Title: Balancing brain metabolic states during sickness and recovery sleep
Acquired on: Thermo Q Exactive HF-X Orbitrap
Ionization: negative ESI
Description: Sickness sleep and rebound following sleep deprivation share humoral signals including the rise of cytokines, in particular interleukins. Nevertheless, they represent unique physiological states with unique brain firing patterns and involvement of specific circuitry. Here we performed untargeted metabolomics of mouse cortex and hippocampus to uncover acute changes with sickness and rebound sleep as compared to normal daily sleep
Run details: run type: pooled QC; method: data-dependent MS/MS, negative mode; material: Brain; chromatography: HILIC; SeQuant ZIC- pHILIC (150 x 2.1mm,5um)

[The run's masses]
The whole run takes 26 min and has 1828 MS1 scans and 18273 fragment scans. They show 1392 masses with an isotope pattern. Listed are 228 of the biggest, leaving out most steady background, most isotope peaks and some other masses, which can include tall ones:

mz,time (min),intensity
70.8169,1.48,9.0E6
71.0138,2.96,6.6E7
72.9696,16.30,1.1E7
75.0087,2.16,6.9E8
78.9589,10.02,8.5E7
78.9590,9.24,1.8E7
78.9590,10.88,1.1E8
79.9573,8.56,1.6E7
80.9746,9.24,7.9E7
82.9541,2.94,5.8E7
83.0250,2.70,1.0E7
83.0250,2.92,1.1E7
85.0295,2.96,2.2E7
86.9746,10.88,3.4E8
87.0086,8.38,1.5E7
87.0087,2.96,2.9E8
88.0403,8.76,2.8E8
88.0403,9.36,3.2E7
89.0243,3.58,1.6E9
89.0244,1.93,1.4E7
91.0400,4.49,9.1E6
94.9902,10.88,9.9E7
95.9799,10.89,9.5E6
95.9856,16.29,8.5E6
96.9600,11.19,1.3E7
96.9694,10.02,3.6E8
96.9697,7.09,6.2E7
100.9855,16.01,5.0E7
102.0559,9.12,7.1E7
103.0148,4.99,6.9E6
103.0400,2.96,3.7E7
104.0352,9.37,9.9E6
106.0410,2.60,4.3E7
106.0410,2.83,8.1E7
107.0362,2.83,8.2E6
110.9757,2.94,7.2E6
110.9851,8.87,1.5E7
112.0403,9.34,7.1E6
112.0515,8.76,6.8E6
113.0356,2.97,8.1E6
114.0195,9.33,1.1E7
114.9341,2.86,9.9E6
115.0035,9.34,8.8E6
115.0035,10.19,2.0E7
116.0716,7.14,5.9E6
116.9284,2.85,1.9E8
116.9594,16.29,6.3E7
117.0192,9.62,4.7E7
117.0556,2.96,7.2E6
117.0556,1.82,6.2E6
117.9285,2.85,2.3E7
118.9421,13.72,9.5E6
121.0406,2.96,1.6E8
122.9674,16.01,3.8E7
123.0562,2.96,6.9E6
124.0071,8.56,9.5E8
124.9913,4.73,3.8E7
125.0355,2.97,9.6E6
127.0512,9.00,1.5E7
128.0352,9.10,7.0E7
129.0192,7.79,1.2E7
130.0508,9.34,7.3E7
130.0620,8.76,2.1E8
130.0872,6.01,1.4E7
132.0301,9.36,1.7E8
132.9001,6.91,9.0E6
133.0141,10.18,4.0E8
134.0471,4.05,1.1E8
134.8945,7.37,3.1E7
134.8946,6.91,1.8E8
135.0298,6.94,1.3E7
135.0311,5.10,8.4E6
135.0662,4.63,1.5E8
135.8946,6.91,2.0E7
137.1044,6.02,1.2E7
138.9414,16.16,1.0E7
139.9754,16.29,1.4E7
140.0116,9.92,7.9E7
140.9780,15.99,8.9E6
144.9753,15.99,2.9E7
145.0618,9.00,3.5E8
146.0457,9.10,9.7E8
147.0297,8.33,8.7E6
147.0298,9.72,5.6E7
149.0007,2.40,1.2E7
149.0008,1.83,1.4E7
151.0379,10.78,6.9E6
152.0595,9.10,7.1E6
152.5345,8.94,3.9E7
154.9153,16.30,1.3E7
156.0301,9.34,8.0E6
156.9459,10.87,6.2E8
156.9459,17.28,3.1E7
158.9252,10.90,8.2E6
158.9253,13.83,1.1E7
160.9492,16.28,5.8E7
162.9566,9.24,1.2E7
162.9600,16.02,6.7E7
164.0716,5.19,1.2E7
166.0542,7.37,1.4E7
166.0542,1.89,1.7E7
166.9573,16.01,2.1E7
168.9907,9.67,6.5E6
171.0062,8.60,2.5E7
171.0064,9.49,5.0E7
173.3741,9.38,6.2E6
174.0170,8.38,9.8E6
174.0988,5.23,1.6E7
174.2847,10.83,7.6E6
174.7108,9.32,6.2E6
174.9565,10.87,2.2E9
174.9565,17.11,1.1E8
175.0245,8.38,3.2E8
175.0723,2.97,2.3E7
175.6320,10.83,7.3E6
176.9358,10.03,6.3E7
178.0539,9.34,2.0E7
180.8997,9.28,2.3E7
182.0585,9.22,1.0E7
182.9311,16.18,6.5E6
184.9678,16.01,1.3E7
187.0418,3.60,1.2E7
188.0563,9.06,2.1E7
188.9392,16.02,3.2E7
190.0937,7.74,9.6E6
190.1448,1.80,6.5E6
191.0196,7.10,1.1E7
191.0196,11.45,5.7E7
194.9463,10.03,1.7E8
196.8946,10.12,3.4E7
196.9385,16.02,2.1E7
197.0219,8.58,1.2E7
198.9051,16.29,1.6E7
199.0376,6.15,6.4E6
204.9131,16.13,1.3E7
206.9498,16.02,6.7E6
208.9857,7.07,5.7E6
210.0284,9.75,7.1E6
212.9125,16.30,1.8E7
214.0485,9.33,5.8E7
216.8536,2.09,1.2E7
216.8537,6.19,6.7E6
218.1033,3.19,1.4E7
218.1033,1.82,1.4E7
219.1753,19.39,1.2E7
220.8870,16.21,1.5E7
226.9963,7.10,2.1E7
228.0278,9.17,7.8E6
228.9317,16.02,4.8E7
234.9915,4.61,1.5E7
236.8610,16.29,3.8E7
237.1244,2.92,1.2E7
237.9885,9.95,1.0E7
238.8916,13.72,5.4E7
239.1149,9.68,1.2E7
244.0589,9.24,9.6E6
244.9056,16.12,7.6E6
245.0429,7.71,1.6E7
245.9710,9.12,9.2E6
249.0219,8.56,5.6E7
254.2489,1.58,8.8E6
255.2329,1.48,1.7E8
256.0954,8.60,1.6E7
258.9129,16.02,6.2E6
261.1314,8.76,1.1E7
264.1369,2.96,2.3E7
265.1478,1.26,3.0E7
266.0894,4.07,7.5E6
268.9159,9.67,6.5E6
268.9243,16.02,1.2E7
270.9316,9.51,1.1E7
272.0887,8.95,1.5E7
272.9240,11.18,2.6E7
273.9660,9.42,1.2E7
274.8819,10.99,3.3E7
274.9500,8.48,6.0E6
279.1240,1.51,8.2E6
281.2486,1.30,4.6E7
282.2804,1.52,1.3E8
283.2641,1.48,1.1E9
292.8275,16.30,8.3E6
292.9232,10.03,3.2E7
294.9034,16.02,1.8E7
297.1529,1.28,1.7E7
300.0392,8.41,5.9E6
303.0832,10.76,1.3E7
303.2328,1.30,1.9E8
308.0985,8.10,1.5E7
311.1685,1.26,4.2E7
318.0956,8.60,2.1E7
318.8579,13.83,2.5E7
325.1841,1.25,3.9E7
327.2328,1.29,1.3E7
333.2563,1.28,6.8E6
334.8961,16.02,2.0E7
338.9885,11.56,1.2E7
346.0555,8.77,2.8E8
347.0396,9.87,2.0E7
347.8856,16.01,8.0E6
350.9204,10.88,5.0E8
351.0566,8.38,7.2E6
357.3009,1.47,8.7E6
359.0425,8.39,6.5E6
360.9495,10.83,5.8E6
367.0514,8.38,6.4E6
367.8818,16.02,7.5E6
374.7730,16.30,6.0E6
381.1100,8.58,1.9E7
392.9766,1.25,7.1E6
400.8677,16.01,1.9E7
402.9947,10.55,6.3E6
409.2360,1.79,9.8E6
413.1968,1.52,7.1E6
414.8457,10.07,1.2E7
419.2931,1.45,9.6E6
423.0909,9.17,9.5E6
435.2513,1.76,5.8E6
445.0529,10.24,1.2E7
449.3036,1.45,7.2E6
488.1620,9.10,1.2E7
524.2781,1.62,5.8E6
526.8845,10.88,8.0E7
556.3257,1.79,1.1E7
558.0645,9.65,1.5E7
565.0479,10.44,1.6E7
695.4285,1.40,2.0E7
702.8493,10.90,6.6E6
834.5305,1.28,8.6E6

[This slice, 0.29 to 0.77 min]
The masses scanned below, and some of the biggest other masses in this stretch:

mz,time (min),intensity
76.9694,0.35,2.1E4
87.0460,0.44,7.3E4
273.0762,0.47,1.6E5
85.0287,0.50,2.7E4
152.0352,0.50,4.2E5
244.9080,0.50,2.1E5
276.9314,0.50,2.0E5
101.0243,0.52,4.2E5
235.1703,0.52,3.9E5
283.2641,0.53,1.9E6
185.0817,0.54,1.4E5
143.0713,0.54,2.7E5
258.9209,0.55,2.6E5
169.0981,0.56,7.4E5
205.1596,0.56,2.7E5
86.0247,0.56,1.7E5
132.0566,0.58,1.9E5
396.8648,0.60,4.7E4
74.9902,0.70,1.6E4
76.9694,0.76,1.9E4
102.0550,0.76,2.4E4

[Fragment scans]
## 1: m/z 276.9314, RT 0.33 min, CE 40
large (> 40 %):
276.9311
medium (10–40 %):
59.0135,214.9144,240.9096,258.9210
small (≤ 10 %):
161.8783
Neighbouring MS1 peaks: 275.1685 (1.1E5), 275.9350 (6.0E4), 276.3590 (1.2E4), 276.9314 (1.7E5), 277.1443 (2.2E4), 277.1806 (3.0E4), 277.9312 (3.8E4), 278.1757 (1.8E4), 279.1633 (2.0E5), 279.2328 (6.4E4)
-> Losses from the precursor: H2O to 258.9210, 2 H2O to 240.9096. No formula scored well. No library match.

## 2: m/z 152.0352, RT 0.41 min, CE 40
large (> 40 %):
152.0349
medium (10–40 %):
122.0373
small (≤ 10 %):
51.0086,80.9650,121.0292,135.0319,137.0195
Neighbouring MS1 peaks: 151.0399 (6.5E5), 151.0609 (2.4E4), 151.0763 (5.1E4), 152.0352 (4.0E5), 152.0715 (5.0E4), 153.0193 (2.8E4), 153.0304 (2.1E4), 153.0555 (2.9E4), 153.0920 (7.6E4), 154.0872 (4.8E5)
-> C7H6NO3-; most likely C7H7NO3 as [M-H]-. No structure assigned.

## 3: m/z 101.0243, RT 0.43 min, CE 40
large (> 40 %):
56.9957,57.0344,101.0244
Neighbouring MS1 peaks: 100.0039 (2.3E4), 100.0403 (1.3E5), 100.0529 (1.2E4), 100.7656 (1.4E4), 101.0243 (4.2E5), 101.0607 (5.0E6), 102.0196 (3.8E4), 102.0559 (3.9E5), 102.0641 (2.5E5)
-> Ion formula C4H5O3-; adduct and structure open. A better scan would help confirm this. The spectrum may be mixed.

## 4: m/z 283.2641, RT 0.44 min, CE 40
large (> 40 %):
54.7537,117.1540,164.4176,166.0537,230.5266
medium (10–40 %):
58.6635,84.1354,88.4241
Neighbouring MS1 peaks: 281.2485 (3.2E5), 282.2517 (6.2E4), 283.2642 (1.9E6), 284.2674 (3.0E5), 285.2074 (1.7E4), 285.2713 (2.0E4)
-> Ion formula C18H35O2-; adduct and structure open. A better scan would help confirm this. Much of the strong signal is not assigned to this ion.

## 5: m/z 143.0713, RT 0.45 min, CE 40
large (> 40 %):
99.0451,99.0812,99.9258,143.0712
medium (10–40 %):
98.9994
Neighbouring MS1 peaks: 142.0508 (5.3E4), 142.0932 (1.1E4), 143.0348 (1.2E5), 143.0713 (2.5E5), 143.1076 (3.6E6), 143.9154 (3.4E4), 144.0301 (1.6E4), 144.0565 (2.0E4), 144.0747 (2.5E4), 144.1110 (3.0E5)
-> Ion formula C7H11O3-; adduct and structure open. (p = 0.99).
Peaks:
- 99.0451 C5H7O2-
- 99.0812 C6H11O-
- 143.0712 C7H11O3- (precursor)

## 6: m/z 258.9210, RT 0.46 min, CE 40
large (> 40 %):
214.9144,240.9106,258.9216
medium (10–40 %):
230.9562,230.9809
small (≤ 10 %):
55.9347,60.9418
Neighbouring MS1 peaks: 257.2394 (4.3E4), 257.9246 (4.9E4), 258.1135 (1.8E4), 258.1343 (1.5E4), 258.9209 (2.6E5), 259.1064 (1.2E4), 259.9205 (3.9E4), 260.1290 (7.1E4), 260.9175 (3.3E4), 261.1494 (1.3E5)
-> Reads as inorganic or metal-containing ion. (p = 0.65)

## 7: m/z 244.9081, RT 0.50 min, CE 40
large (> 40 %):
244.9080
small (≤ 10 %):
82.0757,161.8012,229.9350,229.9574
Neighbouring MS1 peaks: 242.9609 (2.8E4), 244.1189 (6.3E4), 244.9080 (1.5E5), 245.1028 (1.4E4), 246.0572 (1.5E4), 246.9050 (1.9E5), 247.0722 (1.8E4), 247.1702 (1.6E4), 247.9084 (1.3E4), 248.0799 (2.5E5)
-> Best ion formula, uncertain: C8Cl3N2O-.

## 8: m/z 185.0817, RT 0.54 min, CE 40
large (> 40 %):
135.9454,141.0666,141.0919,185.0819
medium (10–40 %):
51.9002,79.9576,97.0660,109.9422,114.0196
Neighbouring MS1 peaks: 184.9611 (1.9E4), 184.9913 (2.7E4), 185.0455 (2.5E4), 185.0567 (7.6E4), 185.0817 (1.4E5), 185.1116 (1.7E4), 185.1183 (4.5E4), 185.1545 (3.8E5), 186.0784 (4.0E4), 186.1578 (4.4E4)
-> Best ion formula, uncertain: C9H13O4-. The spectrum may be mixed.

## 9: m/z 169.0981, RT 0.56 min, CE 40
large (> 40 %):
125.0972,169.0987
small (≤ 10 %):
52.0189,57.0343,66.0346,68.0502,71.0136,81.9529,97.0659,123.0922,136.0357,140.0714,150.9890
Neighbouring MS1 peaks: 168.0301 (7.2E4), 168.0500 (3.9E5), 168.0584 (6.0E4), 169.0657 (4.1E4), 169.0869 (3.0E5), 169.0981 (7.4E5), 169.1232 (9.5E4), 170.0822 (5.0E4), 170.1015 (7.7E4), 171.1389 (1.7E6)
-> Ion formula C8H13N2O2-; adduct and structure open.

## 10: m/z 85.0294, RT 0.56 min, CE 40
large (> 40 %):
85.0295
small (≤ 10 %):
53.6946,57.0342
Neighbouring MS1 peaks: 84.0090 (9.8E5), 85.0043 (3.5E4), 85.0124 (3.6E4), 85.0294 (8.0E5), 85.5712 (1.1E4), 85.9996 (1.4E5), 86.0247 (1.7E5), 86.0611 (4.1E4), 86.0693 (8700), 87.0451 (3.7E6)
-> Ion formula C4H5O2-; adduct and structure open. Possibly formed in the source. (p = 0.91).
Peaks:
- 57.0342 C3H5O-
- 85.0295 C4H5O2- (precursor)

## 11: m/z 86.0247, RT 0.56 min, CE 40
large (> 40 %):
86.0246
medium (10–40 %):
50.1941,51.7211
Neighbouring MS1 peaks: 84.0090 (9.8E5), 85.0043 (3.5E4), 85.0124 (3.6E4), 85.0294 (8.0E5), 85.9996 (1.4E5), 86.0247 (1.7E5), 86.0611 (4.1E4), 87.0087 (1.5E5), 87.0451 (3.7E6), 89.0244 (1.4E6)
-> Best ion formula, uncertain: C3H4NO2-. Another ion of the same compound would help confirm this. The spectrum may be mixed.

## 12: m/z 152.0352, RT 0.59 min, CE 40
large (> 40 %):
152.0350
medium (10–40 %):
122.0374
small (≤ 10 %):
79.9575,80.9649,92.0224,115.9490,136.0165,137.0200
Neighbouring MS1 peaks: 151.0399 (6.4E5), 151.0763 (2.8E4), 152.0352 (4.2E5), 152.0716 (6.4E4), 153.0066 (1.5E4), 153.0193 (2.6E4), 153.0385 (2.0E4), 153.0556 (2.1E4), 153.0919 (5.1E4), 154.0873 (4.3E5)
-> Ranked ion formulas (unconfirmed): C7H6NO3-, score 0.80. The first would be C7H7NO3 as [M-H]-. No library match.

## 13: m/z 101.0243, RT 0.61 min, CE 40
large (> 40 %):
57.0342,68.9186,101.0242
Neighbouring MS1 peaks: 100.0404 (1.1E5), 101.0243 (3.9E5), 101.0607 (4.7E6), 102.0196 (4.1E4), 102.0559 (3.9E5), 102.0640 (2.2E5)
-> Ion formula C4H5O3-; adduct and structure open. A better scan would help confirm this. (p = 0.91) The spectrum may be mixed.
Peaks:
- 57.0342 C3H5O-
- 101.0242 C4H5O3- (precursor)

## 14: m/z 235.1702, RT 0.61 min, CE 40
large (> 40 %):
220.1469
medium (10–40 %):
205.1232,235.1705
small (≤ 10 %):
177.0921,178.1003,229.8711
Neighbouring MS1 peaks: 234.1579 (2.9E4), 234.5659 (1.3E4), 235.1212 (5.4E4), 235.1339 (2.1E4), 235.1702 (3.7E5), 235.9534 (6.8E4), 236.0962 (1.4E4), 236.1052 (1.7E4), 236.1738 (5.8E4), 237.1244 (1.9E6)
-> C15H23O2-; most likely C15H24O2 as [M-H]-. No structure assigned. (p = 0.99). Likely class: Phenols.
Ranked candidates for C15H24O2 [M-H]-:
- 0.31 2,6-di-tert-butyl-4-methoxyphenol, COc1cc(C(C)(C)C)c(O)c(C(C)(C)C)c1
- 0.16 2,5-Di-tert-butyl-4-methoxyphenol, COc1cc(C(C)(C)C)c(O)cc1C(C)(C)C
- 0.53 not listed
Peaks:
- 177.0921 C11H13O2-
- 205.1232 C13H17O2-
- 220.1469 C14H20O2-•
- 235.1705 C15H23O2- (precursor)

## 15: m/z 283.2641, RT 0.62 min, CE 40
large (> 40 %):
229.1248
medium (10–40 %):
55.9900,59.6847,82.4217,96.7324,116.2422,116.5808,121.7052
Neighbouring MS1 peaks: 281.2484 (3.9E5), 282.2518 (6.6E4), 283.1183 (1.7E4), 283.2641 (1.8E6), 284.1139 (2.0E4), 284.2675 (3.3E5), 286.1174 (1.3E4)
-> Ion formula C18H35O2-; adduct and structure open. A better scan would help confirm this. Much of the strong signal is not assigned to this ion.

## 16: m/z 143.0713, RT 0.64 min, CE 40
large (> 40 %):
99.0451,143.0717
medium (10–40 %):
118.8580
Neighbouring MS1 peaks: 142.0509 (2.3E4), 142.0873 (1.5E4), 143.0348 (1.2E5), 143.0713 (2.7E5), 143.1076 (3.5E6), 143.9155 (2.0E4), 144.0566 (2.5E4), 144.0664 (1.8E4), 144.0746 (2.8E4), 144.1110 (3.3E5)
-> Ion formula C7H11O3-; adduct and structure open. A better scan would help confirm this. (p = 0.95) The spectrum may be mixed.
Peaks:
- 99.0451 C5H7O2-
- 143.0717 C7H11O3- (precursor)

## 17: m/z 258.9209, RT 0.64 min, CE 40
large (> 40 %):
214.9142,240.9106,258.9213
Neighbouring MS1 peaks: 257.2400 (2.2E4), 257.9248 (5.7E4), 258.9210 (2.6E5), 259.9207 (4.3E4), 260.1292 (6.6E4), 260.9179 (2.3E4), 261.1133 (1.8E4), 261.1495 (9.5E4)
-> Reads as inorganic or metal-containing ion. (p = 0.80)

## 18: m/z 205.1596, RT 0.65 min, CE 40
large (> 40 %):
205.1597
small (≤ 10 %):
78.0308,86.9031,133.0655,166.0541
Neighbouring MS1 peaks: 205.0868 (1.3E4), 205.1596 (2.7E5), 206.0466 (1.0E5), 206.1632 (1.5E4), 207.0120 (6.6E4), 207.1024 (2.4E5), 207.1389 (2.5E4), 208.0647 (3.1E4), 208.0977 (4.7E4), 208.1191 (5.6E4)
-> Best ion formula, uncertain: C14H21O-.

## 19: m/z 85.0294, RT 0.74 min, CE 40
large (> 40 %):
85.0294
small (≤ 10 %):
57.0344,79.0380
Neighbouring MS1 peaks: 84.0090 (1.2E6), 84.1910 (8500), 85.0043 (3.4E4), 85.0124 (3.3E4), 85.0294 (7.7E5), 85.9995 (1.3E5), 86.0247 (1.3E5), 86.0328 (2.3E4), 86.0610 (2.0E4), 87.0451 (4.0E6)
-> C4H5O2-; most likely C4H6O2 as [M-H]-. No structure assigned. A better scan would help confirm this. (p = 0.84).
Ranked candidates for C4H6O2 [M-H]-:
- 0.14 Methacrylic acid, C=C(C)C(=O)O
- 0.04 Crotonic acid, CC=CC(=O)O
- 0.82 not listed
Peaks:
- 57.0344 C3H5O-
- 85.0294 C4H5O2- (precursor)

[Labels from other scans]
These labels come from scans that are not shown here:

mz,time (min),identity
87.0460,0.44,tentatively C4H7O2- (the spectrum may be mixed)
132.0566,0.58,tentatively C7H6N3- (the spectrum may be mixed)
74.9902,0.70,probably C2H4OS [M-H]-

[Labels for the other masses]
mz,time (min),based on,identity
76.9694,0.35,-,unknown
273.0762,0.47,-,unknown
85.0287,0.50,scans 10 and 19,probably C4H6O2 [M-H]-
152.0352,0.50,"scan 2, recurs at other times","probably C7H7NO3 [M-H]- (perhaps background, or a peak's tail)"
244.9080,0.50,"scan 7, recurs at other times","tentatively C8Cl3N2O- (perhaps background, or a peak's tail)"
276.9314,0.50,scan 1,unknown
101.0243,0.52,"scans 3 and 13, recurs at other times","probably C4H5O3- (the spectrum may be mixed) (perhaps background, or a peak's tail)"
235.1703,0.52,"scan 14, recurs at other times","probably C15H24O2 [M-H]- (perhaps background, or a peak's tail)"
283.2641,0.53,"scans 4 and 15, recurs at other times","probably C18H35O2- (the spectrum may be mixed) (perhaps background, or a peak's tail)"
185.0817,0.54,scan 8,tentatively C9H13O4- (the spectrum may be mixed)
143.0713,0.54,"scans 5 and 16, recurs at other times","C7H11O3- (perhaps background, or a peak's tail)"
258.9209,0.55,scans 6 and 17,probably an inorganic or metal-containing ion
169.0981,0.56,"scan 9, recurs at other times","probably C8H13N2O2- (perhaps background, or a peak's tail)"
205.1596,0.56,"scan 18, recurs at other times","tentatively C14H21O- (perhaps background, or a peak's tail)"
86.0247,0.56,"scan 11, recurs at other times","tentatively C3H4NO2- (the spectrum may be mixed) (perhaps background, or a peak's tail)"
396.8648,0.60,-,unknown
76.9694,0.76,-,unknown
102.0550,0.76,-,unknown